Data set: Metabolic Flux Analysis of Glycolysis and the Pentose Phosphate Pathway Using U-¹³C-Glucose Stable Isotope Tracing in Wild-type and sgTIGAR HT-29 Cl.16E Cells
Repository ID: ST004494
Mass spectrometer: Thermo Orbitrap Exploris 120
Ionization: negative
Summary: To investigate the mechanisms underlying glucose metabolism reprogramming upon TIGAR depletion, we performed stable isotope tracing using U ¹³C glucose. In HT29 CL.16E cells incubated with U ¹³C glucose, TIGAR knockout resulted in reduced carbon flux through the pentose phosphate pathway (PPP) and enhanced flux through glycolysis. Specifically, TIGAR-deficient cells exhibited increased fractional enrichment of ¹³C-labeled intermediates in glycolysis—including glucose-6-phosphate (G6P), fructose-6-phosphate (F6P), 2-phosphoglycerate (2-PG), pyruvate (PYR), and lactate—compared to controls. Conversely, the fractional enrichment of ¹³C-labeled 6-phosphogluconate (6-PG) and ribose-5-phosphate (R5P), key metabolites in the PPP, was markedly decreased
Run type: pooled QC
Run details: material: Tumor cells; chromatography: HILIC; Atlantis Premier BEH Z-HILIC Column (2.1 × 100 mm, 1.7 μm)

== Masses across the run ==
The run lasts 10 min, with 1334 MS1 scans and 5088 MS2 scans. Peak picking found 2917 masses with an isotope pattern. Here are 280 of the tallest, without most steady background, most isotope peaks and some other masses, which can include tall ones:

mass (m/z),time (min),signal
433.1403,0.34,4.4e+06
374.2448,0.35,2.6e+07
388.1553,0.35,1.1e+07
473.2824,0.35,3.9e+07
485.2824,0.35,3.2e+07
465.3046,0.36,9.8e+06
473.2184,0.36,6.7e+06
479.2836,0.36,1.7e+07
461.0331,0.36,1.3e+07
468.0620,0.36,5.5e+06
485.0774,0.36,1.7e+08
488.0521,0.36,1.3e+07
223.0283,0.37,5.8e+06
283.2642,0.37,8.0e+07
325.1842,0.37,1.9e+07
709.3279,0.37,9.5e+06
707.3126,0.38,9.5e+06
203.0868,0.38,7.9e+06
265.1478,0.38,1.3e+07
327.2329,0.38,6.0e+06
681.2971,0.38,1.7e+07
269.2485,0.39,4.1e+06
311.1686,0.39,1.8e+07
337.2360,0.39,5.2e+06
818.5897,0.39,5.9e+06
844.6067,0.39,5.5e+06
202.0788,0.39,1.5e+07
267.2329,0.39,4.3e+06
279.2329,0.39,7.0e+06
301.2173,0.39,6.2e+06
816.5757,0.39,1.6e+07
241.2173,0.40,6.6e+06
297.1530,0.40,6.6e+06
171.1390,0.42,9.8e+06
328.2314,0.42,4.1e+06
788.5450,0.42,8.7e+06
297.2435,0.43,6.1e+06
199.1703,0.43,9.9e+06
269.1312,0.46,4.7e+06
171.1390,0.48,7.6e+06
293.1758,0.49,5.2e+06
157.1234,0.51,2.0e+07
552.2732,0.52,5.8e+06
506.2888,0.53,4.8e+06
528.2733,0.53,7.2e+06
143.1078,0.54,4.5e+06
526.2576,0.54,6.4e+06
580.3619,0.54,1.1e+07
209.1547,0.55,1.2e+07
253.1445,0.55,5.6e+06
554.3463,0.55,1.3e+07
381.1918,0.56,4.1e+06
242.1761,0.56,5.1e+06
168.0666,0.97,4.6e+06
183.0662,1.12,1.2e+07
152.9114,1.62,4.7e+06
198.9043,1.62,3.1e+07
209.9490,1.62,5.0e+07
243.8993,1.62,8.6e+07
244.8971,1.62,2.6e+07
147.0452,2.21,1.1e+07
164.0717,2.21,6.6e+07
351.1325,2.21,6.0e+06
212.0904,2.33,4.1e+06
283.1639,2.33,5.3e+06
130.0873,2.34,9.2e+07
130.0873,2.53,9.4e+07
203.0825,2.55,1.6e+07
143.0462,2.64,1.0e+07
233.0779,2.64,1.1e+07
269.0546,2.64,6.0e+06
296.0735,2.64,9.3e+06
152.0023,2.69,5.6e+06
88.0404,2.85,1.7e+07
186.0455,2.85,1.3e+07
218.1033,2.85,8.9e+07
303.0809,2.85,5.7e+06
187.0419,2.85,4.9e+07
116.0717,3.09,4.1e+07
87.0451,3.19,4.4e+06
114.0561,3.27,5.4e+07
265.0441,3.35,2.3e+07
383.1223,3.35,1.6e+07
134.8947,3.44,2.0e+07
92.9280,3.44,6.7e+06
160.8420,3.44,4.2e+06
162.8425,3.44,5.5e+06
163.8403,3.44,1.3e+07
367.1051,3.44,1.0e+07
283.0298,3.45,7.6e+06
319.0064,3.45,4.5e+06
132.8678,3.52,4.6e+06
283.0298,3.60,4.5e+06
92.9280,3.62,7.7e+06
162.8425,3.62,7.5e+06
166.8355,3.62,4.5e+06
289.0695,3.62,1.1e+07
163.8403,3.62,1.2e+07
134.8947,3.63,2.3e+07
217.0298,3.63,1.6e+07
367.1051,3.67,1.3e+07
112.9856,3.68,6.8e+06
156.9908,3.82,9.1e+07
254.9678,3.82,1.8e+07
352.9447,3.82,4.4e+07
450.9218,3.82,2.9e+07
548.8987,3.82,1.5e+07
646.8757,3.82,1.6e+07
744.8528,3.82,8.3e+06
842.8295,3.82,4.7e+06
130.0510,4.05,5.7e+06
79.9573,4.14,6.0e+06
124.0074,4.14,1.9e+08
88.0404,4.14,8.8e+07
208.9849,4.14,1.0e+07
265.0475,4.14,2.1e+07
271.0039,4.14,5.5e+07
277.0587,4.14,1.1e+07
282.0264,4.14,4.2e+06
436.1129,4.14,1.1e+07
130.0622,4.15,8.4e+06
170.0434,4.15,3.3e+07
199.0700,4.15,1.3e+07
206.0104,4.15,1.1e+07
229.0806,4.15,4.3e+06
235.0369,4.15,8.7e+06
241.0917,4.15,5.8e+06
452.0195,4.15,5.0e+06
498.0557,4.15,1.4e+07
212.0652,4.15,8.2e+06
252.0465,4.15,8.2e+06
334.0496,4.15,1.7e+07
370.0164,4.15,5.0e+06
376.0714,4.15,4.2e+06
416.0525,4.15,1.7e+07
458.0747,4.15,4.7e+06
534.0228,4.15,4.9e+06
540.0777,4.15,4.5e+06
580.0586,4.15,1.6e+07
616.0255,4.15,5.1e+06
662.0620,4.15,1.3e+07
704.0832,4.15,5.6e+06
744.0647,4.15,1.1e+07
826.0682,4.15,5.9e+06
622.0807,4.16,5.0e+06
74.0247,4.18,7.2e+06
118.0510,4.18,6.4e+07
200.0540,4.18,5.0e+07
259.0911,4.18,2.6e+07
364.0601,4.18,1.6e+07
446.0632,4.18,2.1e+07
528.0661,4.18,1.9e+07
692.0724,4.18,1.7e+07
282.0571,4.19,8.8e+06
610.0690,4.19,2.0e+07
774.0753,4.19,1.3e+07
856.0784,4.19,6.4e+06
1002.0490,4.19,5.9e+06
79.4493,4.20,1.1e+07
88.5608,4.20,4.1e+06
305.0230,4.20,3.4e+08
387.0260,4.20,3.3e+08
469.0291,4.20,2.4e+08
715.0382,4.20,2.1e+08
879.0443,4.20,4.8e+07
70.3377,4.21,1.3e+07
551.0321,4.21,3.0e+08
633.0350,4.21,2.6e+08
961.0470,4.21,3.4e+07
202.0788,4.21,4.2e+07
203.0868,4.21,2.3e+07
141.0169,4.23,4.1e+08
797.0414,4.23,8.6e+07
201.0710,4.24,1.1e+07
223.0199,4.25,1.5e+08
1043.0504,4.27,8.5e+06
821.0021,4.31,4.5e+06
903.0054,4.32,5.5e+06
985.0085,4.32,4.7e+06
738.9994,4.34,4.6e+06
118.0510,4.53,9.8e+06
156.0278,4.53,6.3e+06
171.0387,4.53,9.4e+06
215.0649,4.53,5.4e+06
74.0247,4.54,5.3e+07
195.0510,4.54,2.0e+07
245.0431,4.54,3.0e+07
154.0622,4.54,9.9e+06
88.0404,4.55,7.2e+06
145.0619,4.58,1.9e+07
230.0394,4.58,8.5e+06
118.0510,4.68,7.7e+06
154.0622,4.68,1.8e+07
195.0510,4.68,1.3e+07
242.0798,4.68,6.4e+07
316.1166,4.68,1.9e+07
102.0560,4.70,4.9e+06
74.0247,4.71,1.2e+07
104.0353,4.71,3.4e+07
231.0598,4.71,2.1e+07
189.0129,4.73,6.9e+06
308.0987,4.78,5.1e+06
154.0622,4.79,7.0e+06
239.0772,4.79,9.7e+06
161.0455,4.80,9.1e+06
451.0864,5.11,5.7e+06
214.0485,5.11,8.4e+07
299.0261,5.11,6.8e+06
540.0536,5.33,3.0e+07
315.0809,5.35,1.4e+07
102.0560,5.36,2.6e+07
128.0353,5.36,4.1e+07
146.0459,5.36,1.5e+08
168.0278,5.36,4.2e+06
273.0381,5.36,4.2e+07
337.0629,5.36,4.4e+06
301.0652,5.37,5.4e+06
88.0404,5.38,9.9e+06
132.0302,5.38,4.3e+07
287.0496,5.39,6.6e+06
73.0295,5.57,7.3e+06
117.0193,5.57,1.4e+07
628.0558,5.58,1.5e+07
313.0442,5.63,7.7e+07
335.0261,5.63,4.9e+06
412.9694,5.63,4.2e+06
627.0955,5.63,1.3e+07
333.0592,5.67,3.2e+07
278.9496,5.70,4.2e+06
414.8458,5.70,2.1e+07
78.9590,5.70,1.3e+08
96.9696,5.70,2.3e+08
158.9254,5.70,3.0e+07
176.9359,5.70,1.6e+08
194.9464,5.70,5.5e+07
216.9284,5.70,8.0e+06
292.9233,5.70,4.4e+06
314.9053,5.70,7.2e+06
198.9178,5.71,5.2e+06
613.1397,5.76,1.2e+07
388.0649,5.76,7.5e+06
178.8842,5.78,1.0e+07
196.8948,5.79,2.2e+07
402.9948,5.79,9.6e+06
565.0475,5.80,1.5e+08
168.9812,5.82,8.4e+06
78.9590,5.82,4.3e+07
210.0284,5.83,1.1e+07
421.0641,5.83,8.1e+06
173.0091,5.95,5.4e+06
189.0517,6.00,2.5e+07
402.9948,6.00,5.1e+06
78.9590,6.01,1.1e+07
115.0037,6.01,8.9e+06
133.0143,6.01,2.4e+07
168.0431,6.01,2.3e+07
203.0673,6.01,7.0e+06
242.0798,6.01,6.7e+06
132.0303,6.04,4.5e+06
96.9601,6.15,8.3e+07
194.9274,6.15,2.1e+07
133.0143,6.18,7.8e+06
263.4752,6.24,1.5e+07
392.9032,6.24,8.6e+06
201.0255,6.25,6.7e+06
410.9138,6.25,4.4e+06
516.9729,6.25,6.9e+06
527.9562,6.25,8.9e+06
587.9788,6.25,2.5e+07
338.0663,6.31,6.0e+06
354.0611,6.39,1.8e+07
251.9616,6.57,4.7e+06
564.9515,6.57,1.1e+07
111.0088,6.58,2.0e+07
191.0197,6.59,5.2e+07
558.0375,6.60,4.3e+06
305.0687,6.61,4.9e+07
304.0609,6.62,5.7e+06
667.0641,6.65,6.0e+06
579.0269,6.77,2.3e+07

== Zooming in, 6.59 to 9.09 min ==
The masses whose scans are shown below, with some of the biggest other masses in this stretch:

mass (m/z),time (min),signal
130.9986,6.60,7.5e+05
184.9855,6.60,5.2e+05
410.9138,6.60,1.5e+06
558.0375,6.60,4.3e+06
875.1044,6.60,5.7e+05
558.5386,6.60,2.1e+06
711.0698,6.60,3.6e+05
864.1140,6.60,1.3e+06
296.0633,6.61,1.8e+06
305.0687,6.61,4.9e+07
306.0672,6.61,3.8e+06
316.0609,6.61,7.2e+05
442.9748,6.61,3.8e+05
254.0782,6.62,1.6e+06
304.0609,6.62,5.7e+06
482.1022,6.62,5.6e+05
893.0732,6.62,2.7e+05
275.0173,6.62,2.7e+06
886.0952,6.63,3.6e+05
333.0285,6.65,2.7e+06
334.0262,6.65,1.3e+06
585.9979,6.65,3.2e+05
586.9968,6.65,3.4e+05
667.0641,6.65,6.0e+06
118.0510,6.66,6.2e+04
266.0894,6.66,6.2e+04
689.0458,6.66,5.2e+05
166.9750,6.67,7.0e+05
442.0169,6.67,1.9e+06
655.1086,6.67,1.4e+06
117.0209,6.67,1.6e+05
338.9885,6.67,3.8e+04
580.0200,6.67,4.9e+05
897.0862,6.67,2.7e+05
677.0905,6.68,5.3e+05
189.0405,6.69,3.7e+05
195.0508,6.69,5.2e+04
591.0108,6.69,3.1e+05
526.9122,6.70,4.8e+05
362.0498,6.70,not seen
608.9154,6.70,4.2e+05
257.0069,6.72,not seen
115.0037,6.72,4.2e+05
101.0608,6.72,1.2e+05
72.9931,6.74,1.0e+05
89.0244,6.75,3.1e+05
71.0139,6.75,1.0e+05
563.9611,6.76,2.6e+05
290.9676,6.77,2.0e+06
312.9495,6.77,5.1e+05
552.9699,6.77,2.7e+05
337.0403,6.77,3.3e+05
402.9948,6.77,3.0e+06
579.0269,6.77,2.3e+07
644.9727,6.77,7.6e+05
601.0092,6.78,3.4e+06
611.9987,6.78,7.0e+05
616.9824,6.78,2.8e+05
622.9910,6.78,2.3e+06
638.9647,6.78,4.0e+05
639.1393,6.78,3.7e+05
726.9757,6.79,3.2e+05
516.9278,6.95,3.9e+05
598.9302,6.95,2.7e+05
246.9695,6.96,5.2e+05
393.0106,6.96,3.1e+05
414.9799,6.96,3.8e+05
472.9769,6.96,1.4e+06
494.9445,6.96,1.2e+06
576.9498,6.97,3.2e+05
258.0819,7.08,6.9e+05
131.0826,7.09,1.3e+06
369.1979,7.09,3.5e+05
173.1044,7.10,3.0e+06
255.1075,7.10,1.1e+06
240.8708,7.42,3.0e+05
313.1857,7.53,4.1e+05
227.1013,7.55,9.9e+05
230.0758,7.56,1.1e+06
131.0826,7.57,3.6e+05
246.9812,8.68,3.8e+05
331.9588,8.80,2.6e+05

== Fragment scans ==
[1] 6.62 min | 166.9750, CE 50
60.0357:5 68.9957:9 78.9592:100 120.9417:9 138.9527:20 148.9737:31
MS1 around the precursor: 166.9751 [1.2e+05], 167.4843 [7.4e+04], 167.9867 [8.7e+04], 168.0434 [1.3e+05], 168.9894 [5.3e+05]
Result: Likely formula C3H5O6P ([M-H]-, ion C3H4O6P-). Confidence 0.95.
Structure candidates for C3H5O6P [M-H]-, most likely first:
Phosphoenolpyruvate, C=C(OP(=O)(O)O)C(=O)O: 17%
phosphono 2-oxopropanoate, CC(=O)C(=O)OP(=O)(O)O: 5%
phosphono prop-2-eneperoxoate, C=CC(=O)OOP(=O)(O)O: 4%
none of these: 74%
Annotated peaks:
78.9592: O3P- loss of C3H4O3

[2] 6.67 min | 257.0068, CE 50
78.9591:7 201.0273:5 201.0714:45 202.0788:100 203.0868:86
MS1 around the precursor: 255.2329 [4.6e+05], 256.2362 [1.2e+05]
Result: Composition C6H10O9P-; not identified further. This ion alone may not settle the call. Some main peaks are unassigned, so the spectrum may be mixed.

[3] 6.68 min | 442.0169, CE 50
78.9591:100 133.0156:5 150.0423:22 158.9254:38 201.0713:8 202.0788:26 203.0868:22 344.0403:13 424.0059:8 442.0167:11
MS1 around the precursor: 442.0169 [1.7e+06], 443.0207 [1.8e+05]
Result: [M-H]- of Guanosine diphosphate (C10H15N5O11P2); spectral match. Nc1nc(=O)c2ncn(C3OC(COP(=O)(O)OP(=O)(O)O)C(O)C3O)c2[nH]1 A positional isomer or stereoisomer could give the same spectrum.
Annotated peaks:
78.9591: O3P- metaphosphate
150.0423: C5H4N5O-
344.0403: C10H11N5O7P- loss of H3PO4
424.0059: C10H12N5O10P2- loss of H2O
442.0167: C10H14N5O11P2- (precursor)

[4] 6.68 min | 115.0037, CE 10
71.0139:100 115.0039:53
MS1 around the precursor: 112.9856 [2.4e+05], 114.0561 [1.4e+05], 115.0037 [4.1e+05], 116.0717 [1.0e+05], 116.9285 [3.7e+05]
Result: Composition C4H3O4-; not identified further. Confidence 1.00.
Annotated peaks:
71.0139: C3H3O2- loss of CO2
115.0039: C4H3O4- (precursor)

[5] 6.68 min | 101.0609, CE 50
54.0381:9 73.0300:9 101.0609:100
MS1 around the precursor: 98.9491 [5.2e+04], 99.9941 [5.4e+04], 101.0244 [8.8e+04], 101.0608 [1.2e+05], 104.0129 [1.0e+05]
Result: Likely formula C5H10O2 ([M-H]-, ion C5H9O2-). This scan alone may not settle the call. Confidence 0.83.
Structure candidates for C5H10O2 [M-H]-, most likely first:
1,2-dimethylcyclopropane-1,2-diol, CC1(O)CC1(C)O: 25%
pent-3-ene-2,3-diol, CC=C(O)C(C)O: 5%
none of these: 70%
Annotated peaks:
73.0300: C3H5O2- loss of C2H4
101.0609: C5H9O2- (precursor)

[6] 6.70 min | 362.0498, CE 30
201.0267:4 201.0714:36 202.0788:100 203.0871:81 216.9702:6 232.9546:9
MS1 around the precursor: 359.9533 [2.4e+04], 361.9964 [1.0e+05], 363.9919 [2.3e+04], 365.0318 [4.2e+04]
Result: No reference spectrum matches. Formula candidates: C20H12NO4S-, score 0.08.

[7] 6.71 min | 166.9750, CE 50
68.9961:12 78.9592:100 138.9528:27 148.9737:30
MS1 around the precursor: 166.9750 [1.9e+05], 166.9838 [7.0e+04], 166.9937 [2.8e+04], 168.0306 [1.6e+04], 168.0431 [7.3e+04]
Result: Likely formula C3H5O6P ([M-H]-, ion C3H4O6P-). Confidence 0.95.
Structure candidates for C3H5O6P [M-H]-, most likely first:
Phosphoenolpyruvate, C=C(OP(=O)(O)O)C(=O)O: 17%
phosphono 2-oxopropanoate, CC(=O)C(=O)OP(=O)(O)O: 5%
phosphono prop-2-eneperoxoate, C=CC(=O)OOP(=O)(O)O: 4%
none of these: 74%
Annotated peaks:
78.9592: O3P- loss of C3H4O3

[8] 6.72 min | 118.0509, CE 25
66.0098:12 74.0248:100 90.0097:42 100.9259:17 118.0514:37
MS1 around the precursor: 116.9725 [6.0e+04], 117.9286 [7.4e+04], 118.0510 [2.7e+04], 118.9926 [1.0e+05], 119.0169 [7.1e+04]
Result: Tentatively threonine, CC(O)C(N)C(=O)O (C4H9NO3, [M-H]-). Confidence 0.66. Class: Carboxylic acids and derivatives. The spectrum may be mixed.
Structure candidates for C4H9NO3 [M-H]-, most likely first:
threonine, CC(O)C(N)C(=O)O: 66%
1-amino-1,3-dihydroxybutan-2-one, CC(O)C(=O)C(N)O: 5%
none of these: 29%
Annotated peaks:
74.0248: C2H4NO2- loss of C2H4O
118.0514: C4H8NO3- (precursor)

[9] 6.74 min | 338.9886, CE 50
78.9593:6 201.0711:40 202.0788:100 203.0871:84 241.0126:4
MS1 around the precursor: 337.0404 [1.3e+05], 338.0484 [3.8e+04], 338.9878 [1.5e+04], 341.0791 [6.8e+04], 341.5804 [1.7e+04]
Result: Tentative composition C6H13O12P2-. Some main peaks are unassigned, so the spectrum may be mixed.

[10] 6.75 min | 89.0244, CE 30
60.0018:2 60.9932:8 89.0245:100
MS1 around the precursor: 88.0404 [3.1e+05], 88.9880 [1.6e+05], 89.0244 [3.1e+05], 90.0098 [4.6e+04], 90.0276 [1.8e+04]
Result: Likely formula C3H6O3 ([M-H]-, ion C3H5O3-). This scan alone may not settle the call. Confidence 0.89.
Structure candidates for C3H6O3 [M-H]-, most likely first:
Lactic acid, CC(O)C(=O)O: 14%
3-methyloxirane-2,2-diol, CC1OC1(O)O: 6%
Dihydroxyacetone, O=C(CO)CO: 3%
none of these: 77%
Annotated peaks:
60.9932: CHO3- loss of C2H4
89.0245: C3H5O3- (precursor)

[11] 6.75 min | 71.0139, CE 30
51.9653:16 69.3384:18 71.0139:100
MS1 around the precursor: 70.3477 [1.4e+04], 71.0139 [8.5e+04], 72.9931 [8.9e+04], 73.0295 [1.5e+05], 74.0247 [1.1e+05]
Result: Composition C3H3O2-; not identified further. This scan alone may not settle the call.

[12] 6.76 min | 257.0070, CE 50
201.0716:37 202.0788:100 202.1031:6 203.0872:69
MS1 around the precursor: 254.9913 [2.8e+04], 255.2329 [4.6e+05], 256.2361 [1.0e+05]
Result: Composition C6H10O9P-; not identified further. This ion alone may not settle the call. Some main peaks are unassigned, so the spectrum may be mixed.

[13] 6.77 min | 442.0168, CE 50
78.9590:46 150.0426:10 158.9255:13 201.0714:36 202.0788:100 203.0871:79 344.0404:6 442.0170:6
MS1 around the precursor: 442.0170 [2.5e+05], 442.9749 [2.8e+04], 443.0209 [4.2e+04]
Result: Probably not a sample metabolite as such: copper adduct ion, CuC14H19O12-. Confidence 0.54.

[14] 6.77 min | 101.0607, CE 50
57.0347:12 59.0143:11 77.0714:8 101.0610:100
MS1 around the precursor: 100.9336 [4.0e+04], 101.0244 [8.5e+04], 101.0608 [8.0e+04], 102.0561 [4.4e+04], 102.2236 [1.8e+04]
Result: Likely formula C5H10O2 ([M-H]-, ion C5H9O2-). Confidence 0.89. The spectrum may be mixed.
Structure candidates for C5H10O2 [M-H]-, most likely first:
1,2-dimethylcyclopropane-1,2-diol, CC1(O)CC1(C)O: 28%
pent-3-ene-2,3-diol, CC=C(O)C(C)O: 5%
none of these: 67%
Annotated peaks:
57.0347: C3H5O- loss of C2H4O
59.0143: C2H3O2- loss of C3H6
101.0610: C5H9O2- (precursor)

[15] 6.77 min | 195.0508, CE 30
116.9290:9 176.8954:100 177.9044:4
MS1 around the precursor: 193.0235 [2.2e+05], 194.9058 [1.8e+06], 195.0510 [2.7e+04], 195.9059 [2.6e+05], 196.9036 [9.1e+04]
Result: Tentative composition C6H11O7-. The spectrum may be mixed.

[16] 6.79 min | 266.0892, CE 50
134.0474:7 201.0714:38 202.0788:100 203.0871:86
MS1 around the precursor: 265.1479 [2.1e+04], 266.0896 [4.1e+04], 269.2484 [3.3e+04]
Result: Tentative composition C10H12N5O4-. Some main peaks are unassigned, so the spectrum may be mixed.

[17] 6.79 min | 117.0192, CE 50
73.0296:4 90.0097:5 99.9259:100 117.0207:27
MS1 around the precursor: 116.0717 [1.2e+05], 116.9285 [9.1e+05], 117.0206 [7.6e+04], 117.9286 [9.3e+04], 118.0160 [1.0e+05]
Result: Composition C4H5O4-; not identified further. The spectrum may be mixed.

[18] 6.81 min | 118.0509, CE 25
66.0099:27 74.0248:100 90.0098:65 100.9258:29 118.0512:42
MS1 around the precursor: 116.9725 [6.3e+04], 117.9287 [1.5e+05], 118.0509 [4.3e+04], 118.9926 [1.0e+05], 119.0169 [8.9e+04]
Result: Tentatively threonine, CC(O)C(N)C(=O)O (C4H9NO3, [M-H]-). The spectrum may be mixed.

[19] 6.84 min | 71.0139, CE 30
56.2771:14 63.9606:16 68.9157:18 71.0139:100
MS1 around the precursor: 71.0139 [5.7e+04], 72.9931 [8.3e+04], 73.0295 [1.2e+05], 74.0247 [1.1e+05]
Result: Composition C3H3O2-; not identified further. This scan alone may not settle the call.

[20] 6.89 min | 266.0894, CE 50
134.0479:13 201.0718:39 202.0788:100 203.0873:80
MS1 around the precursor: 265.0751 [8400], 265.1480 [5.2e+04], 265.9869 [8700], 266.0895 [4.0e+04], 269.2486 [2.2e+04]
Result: Tentative composition C10H12N5O4-. Some main peaks are unassigned, so the spectrum may be mixed.

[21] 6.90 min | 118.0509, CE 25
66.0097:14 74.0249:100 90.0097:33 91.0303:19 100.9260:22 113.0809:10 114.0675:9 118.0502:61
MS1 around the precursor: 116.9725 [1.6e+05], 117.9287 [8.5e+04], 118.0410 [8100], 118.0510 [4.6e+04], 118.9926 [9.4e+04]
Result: Tentatively threonine, CC(O)C(N)C(=O)O (C4H9NO3, [M-H]-). Confidence 0.57. The spectrum may be mixed.
Structure candidates for C4H9NO3 [M-H]-, most likely first:
threonine, CC(O)C(N)C(=O)O: 57%
none of these: 43%
Annotated peaks:
74.0249: C2H4NO2- loss of C2H4O
118.0502: C4H8NO3- (precursor)

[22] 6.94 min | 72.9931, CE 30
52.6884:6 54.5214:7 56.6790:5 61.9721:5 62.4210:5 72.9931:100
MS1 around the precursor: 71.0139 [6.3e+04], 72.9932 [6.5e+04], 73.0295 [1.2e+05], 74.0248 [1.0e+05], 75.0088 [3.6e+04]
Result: Composition C2HO3-; not identified further. This ion alone may not settle the call. The spectrum may be mixed.

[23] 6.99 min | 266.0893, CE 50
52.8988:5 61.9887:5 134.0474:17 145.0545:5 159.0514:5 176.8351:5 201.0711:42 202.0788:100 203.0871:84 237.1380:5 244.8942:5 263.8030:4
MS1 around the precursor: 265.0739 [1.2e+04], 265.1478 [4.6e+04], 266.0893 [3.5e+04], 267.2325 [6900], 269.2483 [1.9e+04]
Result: Tentative composition C10H12N5O4-. Some main peaks are unassigned, so the spectrum may be mixed.

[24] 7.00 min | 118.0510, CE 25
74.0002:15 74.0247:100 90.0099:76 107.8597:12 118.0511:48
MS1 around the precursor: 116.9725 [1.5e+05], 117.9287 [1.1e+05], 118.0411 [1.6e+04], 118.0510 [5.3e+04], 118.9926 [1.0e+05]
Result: Likely formula C4H9NO3 ([M-H]-, ion C4H8NO3-). Confidence 0.92.
Structure candidates for C4H9NO3 [M-H]-, most likely first:
threonine, CC(O)C(N)C(=O)O: 36%
O-methylserine, COCC(N)C(=O)O: 5%
none of these: 59%
Annotated peaks:
74.0247: C2H4NO2- loss of C2H4O
118.0511: C4H8NO3- (precursor)

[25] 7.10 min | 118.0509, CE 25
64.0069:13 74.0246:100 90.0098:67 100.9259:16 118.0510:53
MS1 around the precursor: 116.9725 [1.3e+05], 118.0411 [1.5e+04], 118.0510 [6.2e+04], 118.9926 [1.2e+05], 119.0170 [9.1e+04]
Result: Likely formula C4H9NO3 ([M-H]-, ion C4H8NO3-). Confidence 0.94.
Structure candidates for C4H9NO3 [M-H]-, most likely first:
threonine, CC(O)C(N)C(=O)O: 36%
O-methylserine, COCC(N)C(=O)O: 7%
none of these: 57%
Annotated peaks:
74.0246: C2H4NO2- loss of C2H4O
118.0510: C4H8NO3- (precursor)

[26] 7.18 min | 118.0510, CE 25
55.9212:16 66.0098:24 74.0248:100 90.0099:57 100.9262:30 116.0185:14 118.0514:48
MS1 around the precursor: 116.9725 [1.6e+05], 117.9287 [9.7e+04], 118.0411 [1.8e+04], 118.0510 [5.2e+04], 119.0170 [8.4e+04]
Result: Tentatively threonine, CC(O)C(N)C(=O)O (C4H9NO3, [M-H]-). The spectrum may be mixed.

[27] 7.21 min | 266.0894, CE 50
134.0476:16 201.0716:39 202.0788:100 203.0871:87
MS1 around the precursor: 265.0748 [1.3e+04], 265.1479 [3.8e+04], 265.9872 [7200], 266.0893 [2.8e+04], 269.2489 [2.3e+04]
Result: Tentative composition C10H12N5O4-. Some main peaks are unassigned, so the spectrum may be mixed.

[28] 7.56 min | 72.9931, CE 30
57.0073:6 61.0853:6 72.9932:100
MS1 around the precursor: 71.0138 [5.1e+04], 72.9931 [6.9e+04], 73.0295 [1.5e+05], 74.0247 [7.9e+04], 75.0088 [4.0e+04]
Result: Composition C2HO3-; not identified further. This ion alone may not settle the call. The spectrum may be mixed.

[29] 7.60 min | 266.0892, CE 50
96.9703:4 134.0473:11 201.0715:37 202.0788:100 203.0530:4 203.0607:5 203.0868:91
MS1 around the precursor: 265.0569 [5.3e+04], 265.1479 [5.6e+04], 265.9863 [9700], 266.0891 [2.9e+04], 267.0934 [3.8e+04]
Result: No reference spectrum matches. Formula: undetermined. Losses from the precursor: C5H8O4 to 134.0473. Low-mass fragments fit 134.0473 C5H4N5-.

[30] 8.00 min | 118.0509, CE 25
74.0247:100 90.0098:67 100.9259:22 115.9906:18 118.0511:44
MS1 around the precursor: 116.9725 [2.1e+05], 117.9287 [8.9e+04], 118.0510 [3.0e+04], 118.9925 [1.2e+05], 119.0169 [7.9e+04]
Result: Likely formula C4H9NO3 ([M-H]-, ion C4H8NO3-). The spectrum may be mixed.

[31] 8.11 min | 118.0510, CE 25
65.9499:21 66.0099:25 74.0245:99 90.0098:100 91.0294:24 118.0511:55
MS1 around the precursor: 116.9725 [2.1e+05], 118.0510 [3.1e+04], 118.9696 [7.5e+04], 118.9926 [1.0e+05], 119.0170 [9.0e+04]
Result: Composition C4H8NO3-; not identified further. The spectrum may be mixed.

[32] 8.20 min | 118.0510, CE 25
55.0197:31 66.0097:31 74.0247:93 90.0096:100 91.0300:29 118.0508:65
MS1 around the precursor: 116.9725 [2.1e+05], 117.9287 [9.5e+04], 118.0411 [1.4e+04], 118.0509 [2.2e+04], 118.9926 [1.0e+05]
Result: Composition C4H8NO3-; not identified further. The spectrum may be mixed.

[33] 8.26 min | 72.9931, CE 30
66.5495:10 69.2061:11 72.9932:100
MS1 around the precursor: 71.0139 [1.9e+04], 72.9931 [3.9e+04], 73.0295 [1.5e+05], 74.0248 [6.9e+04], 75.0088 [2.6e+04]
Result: Composition C2HO3-; not identified further. This ion alone may not settle the call. The spectrum may be mixed.

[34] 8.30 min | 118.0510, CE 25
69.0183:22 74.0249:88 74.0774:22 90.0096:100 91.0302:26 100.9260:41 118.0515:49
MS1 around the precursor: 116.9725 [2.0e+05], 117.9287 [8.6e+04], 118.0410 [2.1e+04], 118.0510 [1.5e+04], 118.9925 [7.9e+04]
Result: Composition C4H8NO3-; not identified further. The spectrum may be mixed.

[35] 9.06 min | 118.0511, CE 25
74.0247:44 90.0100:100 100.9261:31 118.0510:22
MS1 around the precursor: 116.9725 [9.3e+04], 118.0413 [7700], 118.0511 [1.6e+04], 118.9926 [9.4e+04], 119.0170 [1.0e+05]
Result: Composition C4H8NO3-; not identified further. The spectrum may be mixed.

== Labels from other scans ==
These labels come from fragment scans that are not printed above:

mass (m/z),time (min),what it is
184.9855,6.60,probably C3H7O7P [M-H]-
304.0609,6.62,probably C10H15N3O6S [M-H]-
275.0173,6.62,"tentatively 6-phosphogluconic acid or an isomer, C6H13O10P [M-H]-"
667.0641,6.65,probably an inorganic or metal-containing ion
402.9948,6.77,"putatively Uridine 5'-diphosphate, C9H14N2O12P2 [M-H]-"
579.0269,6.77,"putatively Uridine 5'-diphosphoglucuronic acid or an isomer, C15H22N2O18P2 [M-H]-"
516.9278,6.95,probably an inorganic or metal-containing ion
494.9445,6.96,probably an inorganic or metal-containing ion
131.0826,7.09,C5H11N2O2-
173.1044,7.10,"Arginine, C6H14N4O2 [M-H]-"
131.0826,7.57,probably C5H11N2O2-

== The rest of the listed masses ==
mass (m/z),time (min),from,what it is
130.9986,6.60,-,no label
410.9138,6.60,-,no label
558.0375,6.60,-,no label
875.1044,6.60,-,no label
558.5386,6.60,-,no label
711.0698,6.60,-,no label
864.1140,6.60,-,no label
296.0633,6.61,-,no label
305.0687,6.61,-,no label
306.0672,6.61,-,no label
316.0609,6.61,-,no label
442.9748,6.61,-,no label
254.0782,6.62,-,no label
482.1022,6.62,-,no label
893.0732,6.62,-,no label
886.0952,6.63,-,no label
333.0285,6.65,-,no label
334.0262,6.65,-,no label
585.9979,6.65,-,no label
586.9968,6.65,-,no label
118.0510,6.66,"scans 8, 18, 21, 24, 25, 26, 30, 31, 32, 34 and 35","tentatively threonine, C4H9NO3 [M-H]- (the spectrum may be mixed)"
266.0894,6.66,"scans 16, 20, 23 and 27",tentatively C10H12N5O4- (the spectrum may be mixed)
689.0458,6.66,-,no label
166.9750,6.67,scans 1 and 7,probably C3H5O6P [M-H]-
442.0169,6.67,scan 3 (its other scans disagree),"putatively Guanosine diphosphate, C10H15N5O11P2 [M-H]-"
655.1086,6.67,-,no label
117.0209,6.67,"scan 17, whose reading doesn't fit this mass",no label
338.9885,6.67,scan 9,tentatively C6H13O12P2- (the spectrum may be mixed)
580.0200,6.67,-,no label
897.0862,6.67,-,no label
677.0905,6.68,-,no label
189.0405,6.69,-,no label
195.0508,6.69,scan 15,tentatively C6H11O7- (the spectrum may be mixed)
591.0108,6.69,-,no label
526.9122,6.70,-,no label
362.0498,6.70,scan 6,no label
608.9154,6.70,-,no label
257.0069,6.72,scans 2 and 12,"probably C6H10O9P- (the spectrum may be mixed) (not in the survey scan, so doubtful)"
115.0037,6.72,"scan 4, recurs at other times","C4H3O4- (perhaps background, or a peak's tail)"
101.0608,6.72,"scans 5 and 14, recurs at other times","probably C5H10O2 [M-H]- (perhaps background, or a peak's tail)"
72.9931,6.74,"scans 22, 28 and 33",probably C2HO3- (the spectrum may be mixed)
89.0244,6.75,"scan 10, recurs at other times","probably C3H6O3 [M-H]- (perhaps background, or a peak's tail)"
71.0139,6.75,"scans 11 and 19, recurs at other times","probably C3H3O2- (perhaps background, or a peak's tail)"
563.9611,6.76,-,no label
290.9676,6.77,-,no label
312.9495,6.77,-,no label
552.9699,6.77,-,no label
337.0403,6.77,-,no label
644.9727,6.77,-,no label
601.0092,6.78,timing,probably [M+Na-2H]- of the molecule that gives 579.0269 (putatively Uridine 5'-diphosphoglucuronic acid or an isomer)
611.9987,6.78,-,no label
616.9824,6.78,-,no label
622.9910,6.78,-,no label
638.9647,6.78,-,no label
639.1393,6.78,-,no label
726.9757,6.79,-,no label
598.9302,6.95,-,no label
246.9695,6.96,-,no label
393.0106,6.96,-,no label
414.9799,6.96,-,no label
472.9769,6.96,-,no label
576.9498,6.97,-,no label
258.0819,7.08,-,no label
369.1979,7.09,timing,probably [2M+Na-2H]- of the molecule that gives 173.1044 (Arginine)
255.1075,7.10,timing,probably [M-H+CH3COONa]- of the molecule that gives 173.1044 (Arginine)
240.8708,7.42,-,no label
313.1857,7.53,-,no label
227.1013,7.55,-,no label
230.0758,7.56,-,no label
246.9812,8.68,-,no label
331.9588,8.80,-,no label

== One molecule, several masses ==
- At 6.77 min, 2 masses probably come from one molecule, putatively Uridine 5'-diphosphoglucuronic acid or an isomer (C15H22N2O18P2): 579.0269 [M-H]- and 601.0092 [M+Na-2H]-.
- At 7.10 min, 3 masses probably come from one molecule, Arginine (C6H14N4O2): 173.1044 [M-H]-, 255.1075 [M-H+CH3COONa]- and 369.1979 [2M+Na-2H]-.